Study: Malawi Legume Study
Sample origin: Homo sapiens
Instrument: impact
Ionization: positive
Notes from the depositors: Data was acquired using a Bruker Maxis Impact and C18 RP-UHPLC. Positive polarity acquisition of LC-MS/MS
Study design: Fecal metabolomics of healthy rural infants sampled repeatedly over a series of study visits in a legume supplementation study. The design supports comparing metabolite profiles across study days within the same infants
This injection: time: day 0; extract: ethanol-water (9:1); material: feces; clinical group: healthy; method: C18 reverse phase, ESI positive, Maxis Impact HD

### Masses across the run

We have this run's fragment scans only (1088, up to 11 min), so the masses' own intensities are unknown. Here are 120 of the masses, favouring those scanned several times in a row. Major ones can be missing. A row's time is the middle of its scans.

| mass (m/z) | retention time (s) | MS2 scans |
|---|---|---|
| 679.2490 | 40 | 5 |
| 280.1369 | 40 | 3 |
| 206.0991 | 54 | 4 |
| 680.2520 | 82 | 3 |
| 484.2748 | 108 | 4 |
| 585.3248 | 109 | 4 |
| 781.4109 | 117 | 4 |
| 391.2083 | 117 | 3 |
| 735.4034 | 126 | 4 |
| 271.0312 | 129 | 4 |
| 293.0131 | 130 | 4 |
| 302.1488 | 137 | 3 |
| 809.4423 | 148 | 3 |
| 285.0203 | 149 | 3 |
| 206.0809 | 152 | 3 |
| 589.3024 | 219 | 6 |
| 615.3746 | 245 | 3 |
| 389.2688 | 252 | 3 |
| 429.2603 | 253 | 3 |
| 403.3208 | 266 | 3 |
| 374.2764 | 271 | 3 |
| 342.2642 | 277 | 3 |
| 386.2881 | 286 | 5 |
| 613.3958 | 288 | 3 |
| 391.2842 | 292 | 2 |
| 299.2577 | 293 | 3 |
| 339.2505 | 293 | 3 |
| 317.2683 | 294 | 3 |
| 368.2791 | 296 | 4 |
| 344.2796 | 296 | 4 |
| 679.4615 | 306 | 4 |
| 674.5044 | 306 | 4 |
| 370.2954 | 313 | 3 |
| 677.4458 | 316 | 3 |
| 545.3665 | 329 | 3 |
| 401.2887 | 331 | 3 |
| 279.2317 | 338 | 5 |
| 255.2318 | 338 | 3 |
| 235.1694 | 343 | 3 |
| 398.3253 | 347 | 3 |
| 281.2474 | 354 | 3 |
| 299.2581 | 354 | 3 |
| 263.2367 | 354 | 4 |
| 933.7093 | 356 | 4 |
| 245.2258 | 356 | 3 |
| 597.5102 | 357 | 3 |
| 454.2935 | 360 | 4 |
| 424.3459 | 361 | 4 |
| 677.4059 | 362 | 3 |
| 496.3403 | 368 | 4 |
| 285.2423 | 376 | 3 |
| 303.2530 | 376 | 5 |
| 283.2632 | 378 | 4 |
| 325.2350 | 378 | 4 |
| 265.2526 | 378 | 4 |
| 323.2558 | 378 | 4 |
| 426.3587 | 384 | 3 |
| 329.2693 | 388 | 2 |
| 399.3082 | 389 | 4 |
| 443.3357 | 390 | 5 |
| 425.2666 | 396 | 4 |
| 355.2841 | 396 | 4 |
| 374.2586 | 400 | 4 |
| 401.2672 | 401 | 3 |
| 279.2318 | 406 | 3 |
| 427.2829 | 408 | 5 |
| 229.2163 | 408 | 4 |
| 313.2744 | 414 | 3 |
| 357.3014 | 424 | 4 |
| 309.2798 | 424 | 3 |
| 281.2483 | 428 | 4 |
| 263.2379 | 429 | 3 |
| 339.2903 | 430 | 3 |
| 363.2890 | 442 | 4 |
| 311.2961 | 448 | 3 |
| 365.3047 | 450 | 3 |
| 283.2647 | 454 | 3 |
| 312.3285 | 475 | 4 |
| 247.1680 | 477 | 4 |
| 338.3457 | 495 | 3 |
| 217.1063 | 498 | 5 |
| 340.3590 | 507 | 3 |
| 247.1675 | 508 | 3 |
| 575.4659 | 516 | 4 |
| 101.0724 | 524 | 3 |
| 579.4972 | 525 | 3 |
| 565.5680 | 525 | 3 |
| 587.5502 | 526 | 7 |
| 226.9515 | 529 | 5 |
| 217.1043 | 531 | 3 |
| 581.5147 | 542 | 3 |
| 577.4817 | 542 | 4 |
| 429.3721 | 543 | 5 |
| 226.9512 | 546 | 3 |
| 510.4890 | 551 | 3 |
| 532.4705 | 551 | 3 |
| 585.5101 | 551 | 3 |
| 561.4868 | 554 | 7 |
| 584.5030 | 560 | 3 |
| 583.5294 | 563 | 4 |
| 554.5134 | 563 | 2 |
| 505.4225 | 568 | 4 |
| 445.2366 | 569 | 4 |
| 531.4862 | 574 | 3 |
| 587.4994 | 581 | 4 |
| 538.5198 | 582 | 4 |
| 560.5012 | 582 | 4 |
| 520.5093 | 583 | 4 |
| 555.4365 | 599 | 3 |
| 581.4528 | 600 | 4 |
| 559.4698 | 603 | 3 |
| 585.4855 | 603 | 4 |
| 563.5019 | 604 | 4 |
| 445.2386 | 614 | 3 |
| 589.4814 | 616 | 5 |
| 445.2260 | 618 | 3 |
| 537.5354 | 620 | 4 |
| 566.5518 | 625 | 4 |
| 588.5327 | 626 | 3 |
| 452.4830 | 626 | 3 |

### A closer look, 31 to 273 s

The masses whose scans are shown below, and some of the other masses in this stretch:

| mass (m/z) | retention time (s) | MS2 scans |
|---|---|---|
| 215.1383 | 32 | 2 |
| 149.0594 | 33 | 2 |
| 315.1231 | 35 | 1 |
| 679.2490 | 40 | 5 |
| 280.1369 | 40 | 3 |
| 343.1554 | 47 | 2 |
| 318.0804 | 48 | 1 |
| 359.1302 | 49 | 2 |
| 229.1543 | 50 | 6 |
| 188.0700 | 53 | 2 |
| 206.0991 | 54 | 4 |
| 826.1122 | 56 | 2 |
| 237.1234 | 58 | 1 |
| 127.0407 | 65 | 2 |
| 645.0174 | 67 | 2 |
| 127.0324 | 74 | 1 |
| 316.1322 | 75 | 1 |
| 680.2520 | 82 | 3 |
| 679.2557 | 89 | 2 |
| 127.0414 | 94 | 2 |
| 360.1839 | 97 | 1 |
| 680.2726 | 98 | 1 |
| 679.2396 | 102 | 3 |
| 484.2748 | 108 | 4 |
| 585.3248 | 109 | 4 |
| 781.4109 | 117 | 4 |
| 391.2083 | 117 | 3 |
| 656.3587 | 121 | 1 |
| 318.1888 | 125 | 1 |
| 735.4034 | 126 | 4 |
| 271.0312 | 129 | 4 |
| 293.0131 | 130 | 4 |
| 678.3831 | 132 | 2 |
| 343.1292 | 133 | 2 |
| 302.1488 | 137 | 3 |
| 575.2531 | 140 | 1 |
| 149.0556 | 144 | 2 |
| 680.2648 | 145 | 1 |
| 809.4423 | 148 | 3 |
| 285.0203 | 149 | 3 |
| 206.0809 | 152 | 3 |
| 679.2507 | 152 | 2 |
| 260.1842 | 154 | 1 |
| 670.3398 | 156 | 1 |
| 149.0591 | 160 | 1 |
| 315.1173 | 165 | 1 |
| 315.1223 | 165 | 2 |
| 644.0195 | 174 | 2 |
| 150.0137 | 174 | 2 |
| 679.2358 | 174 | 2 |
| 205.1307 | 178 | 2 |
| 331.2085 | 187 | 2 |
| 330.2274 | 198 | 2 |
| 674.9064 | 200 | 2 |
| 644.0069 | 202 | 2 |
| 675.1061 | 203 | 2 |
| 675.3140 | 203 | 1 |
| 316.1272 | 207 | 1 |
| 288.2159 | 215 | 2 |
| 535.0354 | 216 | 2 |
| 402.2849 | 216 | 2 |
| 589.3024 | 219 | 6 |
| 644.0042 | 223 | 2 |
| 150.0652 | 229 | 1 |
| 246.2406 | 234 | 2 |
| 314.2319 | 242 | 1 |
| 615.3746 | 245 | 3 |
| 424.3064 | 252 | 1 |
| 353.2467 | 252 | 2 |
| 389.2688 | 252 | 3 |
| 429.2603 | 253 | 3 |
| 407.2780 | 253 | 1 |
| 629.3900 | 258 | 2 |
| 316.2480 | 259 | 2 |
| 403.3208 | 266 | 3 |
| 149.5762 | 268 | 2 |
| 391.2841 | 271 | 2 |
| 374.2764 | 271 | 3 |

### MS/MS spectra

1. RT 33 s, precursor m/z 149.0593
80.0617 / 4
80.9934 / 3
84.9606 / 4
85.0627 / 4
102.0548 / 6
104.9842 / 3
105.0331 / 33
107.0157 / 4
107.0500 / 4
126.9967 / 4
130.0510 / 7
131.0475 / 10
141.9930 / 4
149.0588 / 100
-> C9H9O2+; most likely C9H8O2 as [M+H]+. No structure assigned. Estimated probability 0.86.
Fragment ions: 149.0588 = C9H9O2+ precursor | 131.0475 = C9H7O+ (H2O lost) | 107.0500 = C7H7O+ (C2H2O lost) | 105.0331 = C7H5O+ (C2H4O lost)

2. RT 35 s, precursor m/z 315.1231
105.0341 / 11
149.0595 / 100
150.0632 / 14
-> Likely Diethylene glycol dibenzoate, O=C(OCCOCCOC(=O)c1ccccc1)c1ccccc1 (C18H18O5, [M+H]+). Estimated probability 0.84.
Fragment ions: 149.0595 = C9H9O2+ | 105.0341 = C7H5O+ benzoyl
Possible structures for C18H18O5 [M+H]+ (probability): 84% Diethylene glycol dibenzoate, O=C(OCCOCCOC(=O)c1ccccc1)c1ccccc1 | 16% something else

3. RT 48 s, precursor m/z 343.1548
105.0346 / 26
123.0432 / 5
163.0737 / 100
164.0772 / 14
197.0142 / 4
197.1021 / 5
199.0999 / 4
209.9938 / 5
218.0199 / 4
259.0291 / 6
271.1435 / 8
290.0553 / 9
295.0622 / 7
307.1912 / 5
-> Tentatively Di(propylene glycol) dibenzoate, CC(COCC(C)OC(=O)c1ccccc1)OC(=O)c1ccccc1 (C20H22O5, [M+H]+). Estimated probability 0.64.
Fragment ions: 163.0737 = C10H11O2+ | 123.0432 = C7H7O2+ | 105.0346 = C7H5O+
Possible structures for C20H22O5 [M+H]+ (probability): 64% Di(propylene glycol) dibenzoate, CC(COCC(C)OC(=O)c1ccccc1)OC(=O)c1ccccc1 | 9% 2-(2-benzoyloxypropoxy)propyl benzoate, CC(COC(=O)c1ccccc1)OCC(C)OC(=O)c1ccccc1 | 6% 3-(3-benzoyloxypropoxy)propyl benzoate, O=C(OCCCOCCCOC(=O)c1ccccc1)c1ccccc1 | 21% something else

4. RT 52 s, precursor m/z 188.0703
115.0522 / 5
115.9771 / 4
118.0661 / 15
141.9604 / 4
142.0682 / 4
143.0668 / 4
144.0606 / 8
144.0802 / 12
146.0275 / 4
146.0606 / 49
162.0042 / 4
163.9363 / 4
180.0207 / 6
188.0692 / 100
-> Ion formula C11H10NO2+; adduct and structure open. Estimated probability 0.98.
Fragment ions: 188.0692 = C11H10NO2+ precursor | 146.0606 = C9H8NO+ (C2H2O lost) | 144.0802 = C10H10N+ (CO2 lost) | 118.0661 = C8H8N+ (C3H2O2 lost)

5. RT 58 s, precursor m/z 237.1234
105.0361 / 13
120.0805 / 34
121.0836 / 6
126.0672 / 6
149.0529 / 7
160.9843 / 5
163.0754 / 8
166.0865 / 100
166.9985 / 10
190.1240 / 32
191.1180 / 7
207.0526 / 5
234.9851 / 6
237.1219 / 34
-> C12H17N2O3+; most likely C12H16N2O3 as [M+H]+. No structure assigned. Estimated probability 0.97. Likely class: Carboxylic acids and derivatives.
Fragment ions: 237.1219 = C12H17N2O3+ precursor | 191.1180 = C11H15N2O+ (CH2O2 lost) | 166.0865 = C9H12NO2+ (C3H5NO lost) | 163.0754 = C10H11O2+ (C2H6N2O lost) | 120.0805 = C8H10N+
Possible structures for C12H16N2O3 [M+H]+ (probability): 31% Ala-phe, CC(N)C(=O)NC(Cc1ccccc1)C(=O)O | 4% beta-Ala-Phe, NCCC(=O)NC(Cc1ccccc1)C(=O)O | 65% something else

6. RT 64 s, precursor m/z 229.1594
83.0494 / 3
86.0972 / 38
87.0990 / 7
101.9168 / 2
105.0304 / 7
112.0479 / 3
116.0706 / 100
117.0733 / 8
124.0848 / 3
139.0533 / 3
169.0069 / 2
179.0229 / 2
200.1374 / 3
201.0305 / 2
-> No confident match or formula.

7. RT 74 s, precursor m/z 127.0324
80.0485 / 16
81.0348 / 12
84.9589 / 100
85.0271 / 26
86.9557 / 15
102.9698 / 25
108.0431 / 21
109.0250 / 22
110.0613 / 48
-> Reads as inorganic or metal-containing ion. This scan alone may not settle the call. Estimated probability 0.73.

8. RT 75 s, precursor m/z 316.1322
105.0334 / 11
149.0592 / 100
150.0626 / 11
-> Tentative formulas, best first: C13H22N3O4S+, score 0.18.

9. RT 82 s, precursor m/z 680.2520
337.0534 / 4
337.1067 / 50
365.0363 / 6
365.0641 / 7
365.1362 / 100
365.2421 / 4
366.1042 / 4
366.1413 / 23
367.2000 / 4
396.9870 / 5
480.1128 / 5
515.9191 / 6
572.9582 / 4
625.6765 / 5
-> Tentative formulas, best first: C32H42NO15+, score 0.10.

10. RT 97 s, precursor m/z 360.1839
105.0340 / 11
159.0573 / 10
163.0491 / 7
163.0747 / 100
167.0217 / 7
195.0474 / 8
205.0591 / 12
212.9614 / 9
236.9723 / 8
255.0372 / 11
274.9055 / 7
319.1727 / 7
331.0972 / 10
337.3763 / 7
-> Tentatively Di(propylene glycol) dibenzoate, CC(COCC(C)OC(=O)c1ccccc1)OC(=O)c1ccccc1 (C20H22O5, [M+NH4]+). Estimated probability 0.56. Likely class: Benzene and substituted derivatives. This scan alone may not settle the call.
Fragment ions: 163.0747 = C10H11O2+ | 105.0340 = C7H5O+
Possible structures for C20H22O5 [M+NH4]+ (probability): 56% Di(propylene glycol) dibenzoate, CC(COCC(C)OC(=O)c1ccccc1)OC(=O)c1ccccc1 | 10% 2-(2-benzoyloxypropoxy)propyl benzoate, CC(COC(=O)c1ccccc1)OCC(C)OC(=O)c1ccccc1 | 5% 2-(1-benzoyloxypropan-2-yloxy)propyl benzoate, CC(COC(=O)c1ccccc1)OC(C)COC(=O)c1ccccc1 | 4% 3-(3-benzoyloxypropoxy)propyl benzoate, O=C(OCCCOCCCOC(=O)c1ccccc1)c1ccccc1 | 25% something else

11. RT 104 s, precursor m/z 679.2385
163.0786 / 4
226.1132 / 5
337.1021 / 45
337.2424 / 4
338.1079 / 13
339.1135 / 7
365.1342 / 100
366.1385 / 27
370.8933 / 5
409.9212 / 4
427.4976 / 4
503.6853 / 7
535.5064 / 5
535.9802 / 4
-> Best ion formula, uncertain: C35H35N8O5S+. This scan alone may not settle the call. Estimated probability 0.52.
Fragment ions: 163.0786 = C7H15O2S+
Possible structures for C35H34N8O5S [M+H]+ (probability): 11% [C-]#[N+]C(=Cc1cc2c(s1)-c1ccc(N(C)CCOC(=O)NCc3ccc(COc4nc(N)nc5nc[nH]c45)cc3)cc1C2(C)C)C(=O)OC | 6% COC(=O)C(C#N)=Cc1cc2c(s1)-c1ccc(N(C)CCOC(=O)NCc3ccc(COc4nc(N)nc5nc[nH]c45)cc3)cc1C2(C)C | 83% something else

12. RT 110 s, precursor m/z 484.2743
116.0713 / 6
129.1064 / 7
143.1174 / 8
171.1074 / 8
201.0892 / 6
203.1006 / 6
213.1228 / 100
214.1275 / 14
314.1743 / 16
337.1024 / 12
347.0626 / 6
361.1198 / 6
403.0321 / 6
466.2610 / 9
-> C22H38N5O7+; most likely C22H37N5O7 as [M+H]+. No structure assigned. This scan alone may not settle the call. Estimated probability 0.89.
Fragment ions: 466.2610 = C22H36N5O6+ (H2O lost) | 314.1743 = C19H24NO3+ | 213.1228 = C10H17N2O3+ | 143.1174 = C7H15N2O+ | 116.0713 = C5H10NO2+

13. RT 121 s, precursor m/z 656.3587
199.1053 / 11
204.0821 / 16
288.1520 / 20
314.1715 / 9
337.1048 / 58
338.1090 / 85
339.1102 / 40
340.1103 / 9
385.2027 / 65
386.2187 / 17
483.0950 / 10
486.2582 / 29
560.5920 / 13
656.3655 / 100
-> Best ion formula, uncertain: C29H50N7O10+. This scan alone may not settle the call. Estimated probability 0.69.
Fragment ions: 656.3655 = C29H50N7O10+ precursor | 199.1053 = C4H15N4O5+

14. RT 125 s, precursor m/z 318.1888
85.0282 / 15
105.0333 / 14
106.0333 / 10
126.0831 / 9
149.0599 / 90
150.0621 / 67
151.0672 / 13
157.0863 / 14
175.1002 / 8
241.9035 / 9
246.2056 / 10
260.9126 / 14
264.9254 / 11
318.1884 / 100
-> A weak lead: CAR 8:1;O2, C15H27NO6, [M+H]+. This scan alone may not settle the call. Estimated probability 0.61.
Fragment ions: 318.1884 = C15H28NO6+ precursor | 246.2056 = C13H28NO3+ (C2O3 lost) | 157.0863 = C8H13O3+ | 149.0599 = C9H9O2+ | 105.0333 = C7H5O+ | 85.0282 = C4H5O2+

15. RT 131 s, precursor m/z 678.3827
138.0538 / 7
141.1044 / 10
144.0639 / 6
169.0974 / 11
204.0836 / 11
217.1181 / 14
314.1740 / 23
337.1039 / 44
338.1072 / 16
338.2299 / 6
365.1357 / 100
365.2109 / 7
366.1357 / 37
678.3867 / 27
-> C32H52N7O9+; most likely C32H51N7O9 as [M+H]+. No structure assigned. Estimated probability 0.87.
Fragment ions: 678.3867 = C32H52N7O9+ precursor | 169.0974 = C8H13N2O2+ | 138.0538 = C7H8NO2+
Possible structures for C32H51N7O9 [M+H]+ (probability): 20% CC(N)C(=O)N1CCCC1C(=O)N1CCCC1C(=O)NC(C(=O)N1CCCC1C(=O)N1CCCC1C(=O)NC(C(=O)O)C(C)O)C(C)C (in silico) | 80% something else

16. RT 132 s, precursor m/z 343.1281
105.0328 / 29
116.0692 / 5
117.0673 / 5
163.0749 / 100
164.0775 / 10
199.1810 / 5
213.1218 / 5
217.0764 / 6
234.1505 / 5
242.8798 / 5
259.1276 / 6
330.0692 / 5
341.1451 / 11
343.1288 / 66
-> C18H19N2O5+; most likely C18H18N2O5 as [M+H]+. No structure assigned. This scan alone may not settle the call. Estimated probability 0.73.
Fragment ions: 343.1288 = C18H19N2O5+ precursor | 217.0764 = C15H9N2+ | 163.0749 = C10H11O2+ | 117.0673 = C4H9N2O2+ | 116.0692 = C5H10NO2+ | 105.0328 = C7H5O+

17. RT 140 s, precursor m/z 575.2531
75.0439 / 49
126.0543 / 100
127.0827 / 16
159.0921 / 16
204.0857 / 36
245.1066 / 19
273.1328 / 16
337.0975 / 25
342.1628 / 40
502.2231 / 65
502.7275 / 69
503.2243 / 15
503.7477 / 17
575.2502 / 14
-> Fragments with one fitting formula: 75.0439 C3H7O2+.

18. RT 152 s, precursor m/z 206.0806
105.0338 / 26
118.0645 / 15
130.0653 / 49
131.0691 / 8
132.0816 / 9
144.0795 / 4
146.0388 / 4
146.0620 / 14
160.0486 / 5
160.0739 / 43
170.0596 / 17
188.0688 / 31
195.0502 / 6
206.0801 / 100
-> Formula C11H11NO3, ion [M+H]+. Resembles Indolelactic acid (O=C(O)C(O)Cc1c[nH]c2ccccc12) but not peak for peak; possibly an isomer. Belongs to Organoheterocyclic compounds > Indoles and derivatives.
Fragment ions: 206.0801 = C11H12NO3+ precursor | 188.0688 = C11H10NO2+ (H2O lost) | 170.0596 = C11H8NO+ (2 H2O lost) | 160.0739 = C10H10NO+ (CH2O2 lost) | 144.0795 = C10H10N+ (CH2O3 lost) | 132.0816 = C9H10N+ (C2H2O3 lost) | 130.0653 = C9H8N+ (C2H4O3 lost) | 118.0645 = C8H8N+ (C3H4O3 lost)

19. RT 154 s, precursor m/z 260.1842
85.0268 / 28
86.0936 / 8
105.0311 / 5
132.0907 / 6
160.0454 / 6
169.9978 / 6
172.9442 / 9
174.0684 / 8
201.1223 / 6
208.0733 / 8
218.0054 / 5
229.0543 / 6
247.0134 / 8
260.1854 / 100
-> Ion formula C13H26NO4+; adduct and structure open. This scan alone may not settle the call.

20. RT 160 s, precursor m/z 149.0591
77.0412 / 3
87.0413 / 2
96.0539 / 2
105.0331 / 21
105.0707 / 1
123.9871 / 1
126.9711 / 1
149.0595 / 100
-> Tentatively Cinnamic acid, O=C(O)C=Cc1ccccc1 (C9H8O2, [M+H]+). Estimated probability 0.55.
Fragment ions: 149.0595 = C9H9O2+ precursor | 105.0707 = C8H9+ (CO2 lost) | 105.0331 = C7H5O+ (C2H4O lost)
Possible structures for C9H8O2 [M+H]+ (probability): 55% Cinnamic acid, O=C(O)C=Cc1ccccc1 | 9% Vinyl benzoate, C=COC(=O)c1ccccc1 | 36% something else

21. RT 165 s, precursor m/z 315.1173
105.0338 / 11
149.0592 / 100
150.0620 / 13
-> Tentative formulas, best first: C11H20N2NaO7+, score 0.14; C13H19N2O7+, score 0.08.

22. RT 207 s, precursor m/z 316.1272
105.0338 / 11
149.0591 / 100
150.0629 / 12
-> Tentatively Diethylene glycol dibenzoate, O=C(OCCOCCOC(=O)c1ccccc1)c1ccccc1 or a related isomer (C18H18O5, [M+H]+). What was isolated is the M+1 isotope of that ion. Estimated probability 0.51.

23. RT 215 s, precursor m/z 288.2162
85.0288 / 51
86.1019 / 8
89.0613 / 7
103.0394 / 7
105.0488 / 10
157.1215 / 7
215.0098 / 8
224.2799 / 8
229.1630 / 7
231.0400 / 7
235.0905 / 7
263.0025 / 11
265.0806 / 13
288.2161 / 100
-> Best ion formula, uncertain: C15H30NO4+.

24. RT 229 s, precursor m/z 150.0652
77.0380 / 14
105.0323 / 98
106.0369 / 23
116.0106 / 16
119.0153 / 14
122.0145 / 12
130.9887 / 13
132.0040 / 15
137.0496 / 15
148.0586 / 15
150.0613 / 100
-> Tentative formulas, best first: C7H8N3O+, score 0.12.

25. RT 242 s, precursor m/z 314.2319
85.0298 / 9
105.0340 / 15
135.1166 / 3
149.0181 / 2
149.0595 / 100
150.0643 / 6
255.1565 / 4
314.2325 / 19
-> Ion formula C17H32NO4+; adduct and structure open. This scan alone may not settle the call. Estimated probability 0.94.
Fragment ions: 314.2325 = C17H32NO4+ precursor | 255.1565 = C14H23O4+ (C3H9N lost) | 149.0595 = C9H9O2+ | 105.0340 = C7H5O+ | 85.0298 = C4H5O2+

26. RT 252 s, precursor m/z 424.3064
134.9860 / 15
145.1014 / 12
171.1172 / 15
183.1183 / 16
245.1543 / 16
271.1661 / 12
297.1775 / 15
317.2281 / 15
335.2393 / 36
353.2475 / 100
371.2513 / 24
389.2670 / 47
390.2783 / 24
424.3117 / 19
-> C24H42NO5+; most likely C24H38O5 as [M+NH4]+. No structure assigned. Estimated probability 0.78. Likely class: Steroids and steroid derivatives.
Fragment ions: 389.2670 = C24H37O4+ (H2O + NH3 lost) | 353.2475 = C24H33O2+ | 335.2393 = C24H31O+ | 183.1183 = C14H15+ | 171.1172 = C13H15+ | 145.1014 = C11H13+
Possible structures for C24H38O5 [M+NH4]+ (probability): 17% 7-Ketodeoxycholic acid, CC(CCC(=O)O)C1CCC2C3C(=O)CC4CC(O)CCC4(C)C3CC(O)C12C | 12% 3-alpha-7-beta-12-keto, CC(CCC(=O)O)C1CCC2C3C(O)CC4CC(O)CCC4(C)C3CC(=O)C12C | 4% 3-Dehydrocholic acid, CC(CCC(=O)O)C1CCC2C3C(O)CC4CC(=O)CCC4(C)C3CC(O)C12C | 67% something else

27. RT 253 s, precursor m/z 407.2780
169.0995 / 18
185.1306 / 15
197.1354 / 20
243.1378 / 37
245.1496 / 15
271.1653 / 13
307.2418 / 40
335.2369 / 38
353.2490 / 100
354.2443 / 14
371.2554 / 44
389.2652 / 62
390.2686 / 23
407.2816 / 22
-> Appears at about the same time as scan 26, and together they fit one molecule, C24H38O5, as [M+NH4]+ there and [M+H]+ here. So this ion is probably C24H39O5+.
Fragment ions: 407.2816 = C24H39O5+ precursor | 389.2652 = C24H37O4+ (H2O lost) | 371.2554 = C24H35O3+ (2 H2O lost) | 353.2490 = C24H33O2+ (3 H2O lost) | 335.2369 = C24H31O+ | 307.2418 = C23H31+ | 185.1306 = C14H17+ | 169.0995 = C13H13+
Possible structures for C24H38O5 [M+H]+ (probability): 10% 3-alpha-7-beta-12-keto, CC(CCC(=O)O)C1CCC2C3C(O)CC4CC(O)CCC4(C)C3CC(=O)C12C | 3% 7-Ketodeoxycholic acid, CC(CCC(=O)O)C1CCC2C3C(=O)CC4CC(O)CCC4(C)C3CC(O)C12C | 87% something else

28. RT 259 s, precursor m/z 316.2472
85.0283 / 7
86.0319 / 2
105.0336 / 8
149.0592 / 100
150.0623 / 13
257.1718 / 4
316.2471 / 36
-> Best ion formula, uncertain: C17H34NO4+. Estimated probability 0.69.
Fragment ions: 316.2471 = C17H34NO4+ precursor | 149.0592 = C9H9O2+ | 105.0336 = C7H5O+ | 85.0283 = C4H5O2+

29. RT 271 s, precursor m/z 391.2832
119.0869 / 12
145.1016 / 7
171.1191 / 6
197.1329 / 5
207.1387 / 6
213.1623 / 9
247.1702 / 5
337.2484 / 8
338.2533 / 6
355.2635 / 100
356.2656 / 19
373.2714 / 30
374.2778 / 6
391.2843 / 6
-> Level 3: C24H40O5 | [M+H-H2O]+ | cholic acid or isomer | C1C2C(C(O)CC3CC(O)CCC32C)C2CCC(C(C)CCC(=O)O)C2(C)C1O. (Lipids and lipid-like molecules / Steroids and steroid derivatives).
Fragment ions: 391.2843 = C24H39O4+ precursor | 373.2714 = C24H37O3+ (H2O lost) | 355.2635 = C24H35O2+ (2 H2O lost) | 247.1702 = C16H23O2+ | 213.1623 = C16H21+ | 207.1387 = C13H19O2+ | 145.1016 = C11H13+ | 119.0869 = C9H11+

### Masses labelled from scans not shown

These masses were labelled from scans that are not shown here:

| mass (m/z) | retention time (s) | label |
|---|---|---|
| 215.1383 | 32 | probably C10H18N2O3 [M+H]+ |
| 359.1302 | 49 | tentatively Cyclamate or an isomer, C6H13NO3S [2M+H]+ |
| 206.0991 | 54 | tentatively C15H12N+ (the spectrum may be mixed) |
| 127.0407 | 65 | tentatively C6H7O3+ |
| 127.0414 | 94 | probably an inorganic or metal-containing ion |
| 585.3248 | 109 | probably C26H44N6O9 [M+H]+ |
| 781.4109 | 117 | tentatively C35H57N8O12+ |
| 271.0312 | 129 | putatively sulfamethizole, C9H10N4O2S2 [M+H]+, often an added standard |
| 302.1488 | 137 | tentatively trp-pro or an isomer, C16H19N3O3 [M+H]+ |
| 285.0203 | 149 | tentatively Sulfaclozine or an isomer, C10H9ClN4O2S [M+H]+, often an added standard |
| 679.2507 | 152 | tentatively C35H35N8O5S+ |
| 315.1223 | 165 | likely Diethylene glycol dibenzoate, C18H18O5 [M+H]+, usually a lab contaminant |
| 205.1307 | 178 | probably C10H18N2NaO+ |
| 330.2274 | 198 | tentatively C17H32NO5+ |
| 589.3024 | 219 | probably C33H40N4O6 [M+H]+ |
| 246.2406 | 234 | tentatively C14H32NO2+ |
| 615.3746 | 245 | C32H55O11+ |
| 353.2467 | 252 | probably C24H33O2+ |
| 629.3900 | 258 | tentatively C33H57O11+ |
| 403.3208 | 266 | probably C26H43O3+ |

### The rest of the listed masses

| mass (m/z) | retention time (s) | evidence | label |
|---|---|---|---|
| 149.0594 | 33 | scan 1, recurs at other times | probably C9H8O2 [M+H]+ (perhaps background, or a peak's tail) |
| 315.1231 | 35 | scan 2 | likely Diethylene glycol dibenzoate, C18H18O5 [M+H]+, usually a lab contaminant |
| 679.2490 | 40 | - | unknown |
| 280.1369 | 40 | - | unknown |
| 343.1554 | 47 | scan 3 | tentatively Di(propylene glycol) dibenzoate, C20H22O5 [M+H]+, usually a lab contaminant |
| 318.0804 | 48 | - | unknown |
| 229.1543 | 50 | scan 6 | unknown |
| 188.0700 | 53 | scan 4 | C11H10NO2+ |
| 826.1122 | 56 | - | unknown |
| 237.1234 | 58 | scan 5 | probably C12H16N2O3 [M+H]+ |
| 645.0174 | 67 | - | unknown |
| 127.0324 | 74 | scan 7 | probably an inorganic or metal-containing ion |
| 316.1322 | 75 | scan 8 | unknown |
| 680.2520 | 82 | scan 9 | unknown |
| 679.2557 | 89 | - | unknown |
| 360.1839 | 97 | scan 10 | tentatively Di(propylene glycol) dibenzoate, C20H22O5 [M+NH4]+, usually a lab contaminant |
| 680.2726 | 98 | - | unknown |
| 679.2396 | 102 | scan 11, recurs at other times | tentatively C35H35N8O5S+ (perhaps background, or a peak's tail) |
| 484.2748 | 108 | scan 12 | probably C22H37N5O7 [M+H]+ |
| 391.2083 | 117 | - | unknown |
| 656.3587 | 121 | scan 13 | tentatively C29H50N7O10+ |
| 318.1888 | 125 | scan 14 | tentatively CAR 8:1;O2, C15H27NO6 [M+H]+ |
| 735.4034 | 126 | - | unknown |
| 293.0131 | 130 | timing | probably [M+Na]+ of the molecule that gives 271.0312 (putatively sulfamethizole), often an added standard |
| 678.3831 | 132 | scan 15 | probably C32H51N7O9 [M+H]+ |
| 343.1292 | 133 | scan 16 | probably C18H18N2O5 [M+H]+ |
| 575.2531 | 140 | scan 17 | unknown |
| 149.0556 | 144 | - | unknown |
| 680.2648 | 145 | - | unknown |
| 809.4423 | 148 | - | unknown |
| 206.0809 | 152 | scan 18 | tentatively Indolelactic acid or an isomer, C11H11NO3 [M+H]+ |
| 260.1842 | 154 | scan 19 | probably C13H26NO4+ |
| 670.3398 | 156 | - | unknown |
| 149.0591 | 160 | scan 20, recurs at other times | tentatively Cinnamic acid, C9H8O2 [M+H]+ (perhaps background, or a peak's tail) |
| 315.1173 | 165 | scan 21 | unknown |
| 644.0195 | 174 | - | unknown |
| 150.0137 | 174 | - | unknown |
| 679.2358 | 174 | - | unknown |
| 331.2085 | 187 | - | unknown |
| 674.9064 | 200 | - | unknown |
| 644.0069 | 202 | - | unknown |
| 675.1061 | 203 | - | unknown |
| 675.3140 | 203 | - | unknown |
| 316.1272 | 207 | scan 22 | perhaps an isotope peak of C18H19O5+ |
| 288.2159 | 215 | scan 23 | tentatively C15H30NO4+ |
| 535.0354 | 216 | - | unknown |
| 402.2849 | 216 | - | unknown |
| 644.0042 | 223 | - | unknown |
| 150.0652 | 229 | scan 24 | unknown |
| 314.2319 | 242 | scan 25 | probably C17H32NO4+ |
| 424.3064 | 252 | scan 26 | probably C24H38O5 [M+NH4]+ |
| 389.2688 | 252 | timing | probably [M+H-H2O]+ of the molecule that gives 424.3064 (C24H38O5) |
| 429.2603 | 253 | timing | probably [M+Na]+ of the molecule that gives 424.3064 (C24H38O5) |
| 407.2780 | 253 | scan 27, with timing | probably [M+H]+ of the molecule that gives 424.3064 (C24H38O5) |
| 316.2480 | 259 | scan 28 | tentatively C17H34NO4+ |
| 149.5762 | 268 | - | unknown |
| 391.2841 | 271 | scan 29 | tentatively cholic acid or an isomer, C24H40O5 [M+H-H2O]+ |
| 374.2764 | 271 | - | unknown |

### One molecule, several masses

- At 129 s, 2 masses probably come from one molecule, putatively sulfamethizole (C9H10N4O2S2), often an added standard: 271.0312 [M+H]+ and 293.0131 [M+Na]+.
- At 252 s, 4 masses probably come from one molecule, C24H38O5: 424.3064 [M+NH4]+, 407.2780 [M+H]+, 429.2603 [M+Na]+ and 389.2688 [M+H-H2O]+.